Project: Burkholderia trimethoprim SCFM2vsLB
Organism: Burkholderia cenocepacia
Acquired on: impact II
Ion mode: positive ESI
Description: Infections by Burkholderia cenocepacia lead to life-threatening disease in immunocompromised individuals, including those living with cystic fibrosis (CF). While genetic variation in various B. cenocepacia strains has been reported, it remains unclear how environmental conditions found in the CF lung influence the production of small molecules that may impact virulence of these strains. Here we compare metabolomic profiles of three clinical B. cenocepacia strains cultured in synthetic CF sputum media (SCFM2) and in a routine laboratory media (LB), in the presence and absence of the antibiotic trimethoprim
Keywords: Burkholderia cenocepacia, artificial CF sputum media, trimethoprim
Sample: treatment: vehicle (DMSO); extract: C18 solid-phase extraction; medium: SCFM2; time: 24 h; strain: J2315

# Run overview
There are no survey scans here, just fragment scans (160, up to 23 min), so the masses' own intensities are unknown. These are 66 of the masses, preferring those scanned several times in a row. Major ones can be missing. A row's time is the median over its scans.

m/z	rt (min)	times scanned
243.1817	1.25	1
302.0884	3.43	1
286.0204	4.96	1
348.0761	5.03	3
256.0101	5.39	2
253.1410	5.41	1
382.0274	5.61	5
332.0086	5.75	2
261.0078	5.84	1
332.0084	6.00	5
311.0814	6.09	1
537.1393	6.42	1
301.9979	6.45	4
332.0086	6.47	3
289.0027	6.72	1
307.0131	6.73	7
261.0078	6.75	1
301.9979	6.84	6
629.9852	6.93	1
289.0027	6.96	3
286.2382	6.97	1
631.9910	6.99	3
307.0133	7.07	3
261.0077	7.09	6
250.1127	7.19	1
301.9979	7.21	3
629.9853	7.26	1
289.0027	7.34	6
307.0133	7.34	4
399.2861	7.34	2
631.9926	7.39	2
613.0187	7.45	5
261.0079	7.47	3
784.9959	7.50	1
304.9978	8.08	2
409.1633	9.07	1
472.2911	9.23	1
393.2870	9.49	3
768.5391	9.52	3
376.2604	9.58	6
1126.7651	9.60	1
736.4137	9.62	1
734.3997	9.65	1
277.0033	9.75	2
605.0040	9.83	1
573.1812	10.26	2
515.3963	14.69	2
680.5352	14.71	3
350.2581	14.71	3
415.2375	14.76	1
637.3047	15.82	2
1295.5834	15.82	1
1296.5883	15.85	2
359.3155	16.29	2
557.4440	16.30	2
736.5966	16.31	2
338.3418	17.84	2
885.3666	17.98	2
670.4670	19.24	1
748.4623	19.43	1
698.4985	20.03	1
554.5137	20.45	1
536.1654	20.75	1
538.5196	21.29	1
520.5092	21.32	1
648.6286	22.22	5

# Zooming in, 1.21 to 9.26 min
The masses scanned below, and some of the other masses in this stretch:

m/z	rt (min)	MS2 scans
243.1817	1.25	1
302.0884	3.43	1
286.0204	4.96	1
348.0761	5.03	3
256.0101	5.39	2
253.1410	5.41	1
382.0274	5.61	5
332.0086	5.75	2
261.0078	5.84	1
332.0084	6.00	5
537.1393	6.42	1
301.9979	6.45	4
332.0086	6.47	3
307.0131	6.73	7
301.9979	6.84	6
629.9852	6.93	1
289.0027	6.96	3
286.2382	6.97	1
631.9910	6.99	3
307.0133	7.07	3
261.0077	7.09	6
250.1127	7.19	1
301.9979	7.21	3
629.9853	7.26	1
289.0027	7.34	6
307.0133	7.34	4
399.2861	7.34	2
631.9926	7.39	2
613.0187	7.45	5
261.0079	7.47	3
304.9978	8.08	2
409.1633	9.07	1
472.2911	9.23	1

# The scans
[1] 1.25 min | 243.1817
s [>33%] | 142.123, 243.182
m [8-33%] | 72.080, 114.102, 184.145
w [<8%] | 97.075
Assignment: Tentative composition C11H23N4O2+. Confidence 0.67.
Assigned peaks: m/z 72.080 C4H10N+; m/z 97.075 C5H9N2+; m/z 114.102 C5H12N3+; m/z 142.123 C8H16NO+; m/z 184.145 C9H18N3O+ loss of C2H5NO; m/z 243.182 C11H23N4O2+ (precursor)

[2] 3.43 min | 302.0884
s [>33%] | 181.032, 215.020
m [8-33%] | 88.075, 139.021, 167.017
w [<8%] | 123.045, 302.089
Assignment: Likely formula C13H19NO3S2 ([M+H]+, ion C13H20NO3S2+). Confidence 0.72.
Assigned peaks: m/z 88.075 C4H10NO+; m/z 123.045 C7H7O2+; m/z 139.021 C7H7OS+; m/z 167.017 C8H7O2S+; m/z 181.032 C9H9O2S+; m/z 215.020 C9H11O2S2+ loss of C4H9NO; m/z 302.089 C13H20NO3S2+ (precursor)

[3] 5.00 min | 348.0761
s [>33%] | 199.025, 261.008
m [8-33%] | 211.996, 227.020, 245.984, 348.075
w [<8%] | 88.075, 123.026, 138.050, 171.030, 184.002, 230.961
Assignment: Tentative composition C14H22NO3S3+. Confidence 0.87.
Assigned peaks: m/z 123.026 C7H7S+; m/z 171.030 C8H11S2+; m/z 199.025 C9H11OS2+; m/z 227.020 C10H11O2S2+; m/z 230.961 C8H7O2S3+; m/z 261.008 C10H13O2S3+ loss of C4H9NO; m/z 348.075 C14H22NO3S3+ (precursor)

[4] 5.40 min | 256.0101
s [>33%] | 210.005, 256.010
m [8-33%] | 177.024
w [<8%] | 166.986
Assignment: Likely formula C10H9NO3S2 ([M+H]+, ion C10H10NO3S2+). This scan alone may not settle the call. Confidence 0.91.
Ranked candidates for C10H9NO3S2 [M+H]+: 2-[(6-methoxy-1,3-benzothiazol-2-yl)sulfanyl]acetic acid, COc1ccc2nc(SCC(=O)O)sc2c1 0.41; 2-[(5-methoxy-1,3-benzothiazol-2-yl)sulfanyl]acetic acid, COc1ccc2sc(SCC(=O)O)nc2c1 0.09; something else 0.50
Assigned peaks: m/z 210.005 C9H8NOS2+ loss of CH2O2; m/z 256.010 C10H10NO3S2+ (precursor)

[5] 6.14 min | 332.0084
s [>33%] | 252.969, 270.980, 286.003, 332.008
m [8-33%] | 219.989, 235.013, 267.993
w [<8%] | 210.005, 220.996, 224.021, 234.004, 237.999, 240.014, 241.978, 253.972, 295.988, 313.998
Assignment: Tentative composition C12H11KN3O4S+. This ion alone may not settle the call. Confidence 0.76.
Assigned peaks: m/z 220.996 C7H6KN2O4+; m/z 224.021 C10H7KN3O+; m/z 235.013 C8H8KN2O4+ loss of C4H3NS; m/z 240.014 C10H7KN3O2+ loss of C2H4O2S; m/z 267.993 C11H7KN3OS+ loss of CH2O2 + H2O; m/z 286.003 C11H9KN3O2S+ loss of CH2O2; m/z 295.988 C12H7KN3O2S+ loss of 2 H2O; m/z 313.998 C12H9KN3O3S+ loss of H2O; m/z 332.008 C12H11KN3O4S+ (precursor)

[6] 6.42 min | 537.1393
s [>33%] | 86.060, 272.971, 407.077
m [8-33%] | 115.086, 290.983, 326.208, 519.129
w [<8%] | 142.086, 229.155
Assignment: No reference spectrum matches. No confident formula. Precursor loses H2O to 519.129. Fragments with one fitting formula: 115.086 C5H11N2O+, 86.060 C4H8NO+.

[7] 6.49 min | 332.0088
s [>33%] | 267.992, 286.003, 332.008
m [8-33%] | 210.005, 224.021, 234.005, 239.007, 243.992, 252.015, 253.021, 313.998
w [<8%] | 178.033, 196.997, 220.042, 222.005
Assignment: Likely metal adduct ion. Confidence 0.64.

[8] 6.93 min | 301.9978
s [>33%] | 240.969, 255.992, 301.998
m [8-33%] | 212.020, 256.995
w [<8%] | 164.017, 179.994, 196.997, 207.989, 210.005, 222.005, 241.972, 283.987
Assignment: Likely metal adduct ion. Confidence 0.57.

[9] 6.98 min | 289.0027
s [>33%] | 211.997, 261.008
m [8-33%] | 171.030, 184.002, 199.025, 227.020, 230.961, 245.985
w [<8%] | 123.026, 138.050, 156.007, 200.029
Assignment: Likely formula C11H12O3S3 ([M+H]+, ion C11H13O3S3+). Confidence 0.83.
Ranked candidates for C11H14O4S3 [M+H-H2O]+: CSc1c(O)c(SC)c(SC)c(O)c1CC(=O)O 0.11; something else 0.89
Assigned peaks: m/z 123.026 C7H7S+; m/z 171.030 C8H11S2+; m/z 199.025 C9H11OS2+ loss of C2H2O2S; m/z 227.020 C10H11O2S2+ loss of CH2OS; m/z 230.961 C8H7O2S3+ loss of C3H6O; m/z 261.008 C10H13O2S3+ loss of CO

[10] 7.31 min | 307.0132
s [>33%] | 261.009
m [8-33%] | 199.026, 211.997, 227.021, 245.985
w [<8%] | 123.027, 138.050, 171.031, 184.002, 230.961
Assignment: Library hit: CSc1c(O)c(SC)c(SC)c(O)c1CC(=O)O; C11H14O4S3; [M+H]+.
Assigned peaks: m/z 171.031 C8H11S2+; m/z 230.961 C8H7O2S3+ loss of C3H8O2; m/z 261.009 C10H13O2S3+ loss of CH2O2

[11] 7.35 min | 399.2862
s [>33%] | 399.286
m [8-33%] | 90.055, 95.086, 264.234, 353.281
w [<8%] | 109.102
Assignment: Tentative composition C21H39N2O5+. Confidence 0.76.
Assigned peaks: m/z 90.055 C3H8NO2+; m/z 95.086 C7H11+; m/z 109.102 C8H13+; m/z 264.234 C17H30NO+; m/z 353.281 C20H37N2O3+ loss of CH2O2; m/z 399.286 C21H39N2O5+ (precursor)

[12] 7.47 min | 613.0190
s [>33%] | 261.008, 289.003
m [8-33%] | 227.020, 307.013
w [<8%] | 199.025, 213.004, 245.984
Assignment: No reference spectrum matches. Tentative formulas, best first: C19H17O23+, score 0.10.

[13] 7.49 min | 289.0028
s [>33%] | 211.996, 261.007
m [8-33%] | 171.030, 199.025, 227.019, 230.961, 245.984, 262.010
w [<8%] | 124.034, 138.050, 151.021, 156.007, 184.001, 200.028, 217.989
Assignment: Appears at about the same time as scan 10, and the two masses fit one molecule, C11H14O4S3, as [M+H]+ there and [M+H-H2O]+ here. So this ion is probably C11H13O3S3+.
Ranked candidates for C11H14O4S3 [M+H-H2O]+: CSc1c(O)c(SC)c(SC)c(O)c1CC(=O)O 0.11; something else 0.89
Assigned peaks: m/z 171.030 C8H11S2+; m/z 199.025 C9H11OS2+ loss of C2H2O2S; m/z 227.019 C10H11O2S2+ loss of CH2OS; m/z 230.961 C8H7O2S3+ loss of C3H6O; m/z 261.007 C10H13O2S3+ loss of CO

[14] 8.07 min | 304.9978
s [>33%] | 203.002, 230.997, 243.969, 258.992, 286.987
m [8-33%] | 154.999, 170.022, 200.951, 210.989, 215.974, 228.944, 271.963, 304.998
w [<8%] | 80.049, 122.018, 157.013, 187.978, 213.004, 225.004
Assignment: Tentative composition C11H13O4S3+. Confidence 0.59.
Ranked candidates for C11H12O4S3 [M+H]+: CSC1=C(CC(=O)O)C(=O)C(SC)=C(SC)C1=O (in silico) 0.12; something else 0.88
Assigned peaks: m/z 154.999 C7H7S2+; m/z 157.013 C7H9S2+; m/z 200.951 C7H5OS3+; m/z 203.002 C8H11S3+; m/z 210.989 C9H7O2S2+ loss of C2H6O2S; m/z 213.004 C9H9O2S2+ loss of C2H4O2S; m/z 225.004 C10H9O2S2+ loss of CH4O2S; m/z 228.944 C8H5O2S3+ loss of C3H8O2; m/z 230.997 C9H11OS3+ loss of C2H2O3; m/z 258.992 C10H11O2S3+ loss of CH2O2; m/z 286.987 C11H11O3S3+ loss of H2O; m/z 304.998 C11H13O4S3+ (precursor)

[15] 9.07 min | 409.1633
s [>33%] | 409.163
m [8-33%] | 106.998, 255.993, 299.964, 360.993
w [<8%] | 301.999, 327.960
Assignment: Tentative composition C22H26NaO6+. This ion alone may not settle the call.

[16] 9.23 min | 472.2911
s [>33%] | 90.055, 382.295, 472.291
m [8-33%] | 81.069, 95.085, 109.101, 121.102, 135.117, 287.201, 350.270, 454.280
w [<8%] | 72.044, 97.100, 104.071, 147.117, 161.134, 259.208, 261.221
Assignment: Likely formula C24H41NO8 ([M+H]+, ion C24H42NO8+). Confidence 0.78. Class: Carboxylic acids and derivatives. This scan alone may not settle the call.
Assigned peaks: m/z 72.044 C3H6NO+; m/z 81.069 C6H9+; m/z 90.055 C3H8NO2+; m/z 95.085 C7H11+; m/z 104.071 C4H10NO2+; m/z 109.101 C8H13+; m/z 121.102 C9H13+; m/z 135.117 C10H15+; m/z 147.117 C11H15+; m/z 350.270 C21H36NO3+; m/z 382.295 C22H40NO4+ loss of C2H2O4; m/z 454.280 C24H40NO7+ loss of H2O; m/z 472.291 C24H42NO8+ (precursor)

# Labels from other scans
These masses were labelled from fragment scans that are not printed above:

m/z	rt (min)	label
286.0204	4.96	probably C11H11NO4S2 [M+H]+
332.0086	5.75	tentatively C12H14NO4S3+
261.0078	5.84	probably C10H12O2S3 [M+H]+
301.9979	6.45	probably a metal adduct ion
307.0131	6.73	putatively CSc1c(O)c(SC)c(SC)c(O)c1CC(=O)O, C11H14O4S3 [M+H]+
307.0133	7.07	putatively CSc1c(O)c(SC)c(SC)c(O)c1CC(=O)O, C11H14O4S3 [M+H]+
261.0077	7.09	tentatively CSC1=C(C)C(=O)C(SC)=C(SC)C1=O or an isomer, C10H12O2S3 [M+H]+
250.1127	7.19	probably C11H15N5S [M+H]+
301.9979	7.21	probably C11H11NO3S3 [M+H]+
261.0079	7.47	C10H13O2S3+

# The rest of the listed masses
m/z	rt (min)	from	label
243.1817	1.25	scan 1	tentatively C11H23N4O2+
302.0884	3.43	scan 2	probably C13H19NO3S2 [M+H]+
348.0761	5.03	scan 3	tentatively C14H22NO3S3+
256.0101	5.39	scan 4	probably C10H9NO3S2 [M+H]+
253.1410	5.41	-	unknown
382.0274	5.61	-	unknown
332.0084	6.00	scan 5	tentatively C12H11KN3O4S+
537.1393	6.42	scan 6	unknown
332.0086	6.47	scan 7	probably a metal adduct ion
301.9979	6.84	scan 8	probably a metal adduct ion
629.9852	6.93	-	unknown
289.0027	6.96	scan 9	probably C11H12O3S3 [M+H]+
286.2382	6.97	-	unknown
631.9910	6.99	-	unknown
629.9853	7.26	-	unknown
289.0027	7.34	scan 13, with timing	probably [M+H-H2O]+ of the molecule that gives 307.0133 (putatively CSc1c(O)c(SC)c(SC)c(O)c1CC(=O)O)
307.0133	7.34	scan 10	putatively CSc1c(O)c(SC)c(SC)c(O)c1CC(=O)O, C11H14O4S3 [M+H]+
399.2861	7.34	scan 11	tentatively C21H39N2O5+
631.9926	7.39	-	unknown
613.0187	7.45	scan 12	unknown
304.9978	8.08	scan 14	tentatively C11H13O4S3+
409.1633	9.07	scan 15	tentatively C22H26NaO6+
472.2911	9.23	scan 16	probably C24H41NO8 [M+H]+

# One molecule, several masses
- At 7.34 min, 2 masses probably come from one molecule, putatively CSc1c(O)c(SC)c(SC)c(O)c1CC(=O)O (C11H14O4S3): 307.0133 [M+H]+ and 289.0027 [M+H-H2O]+.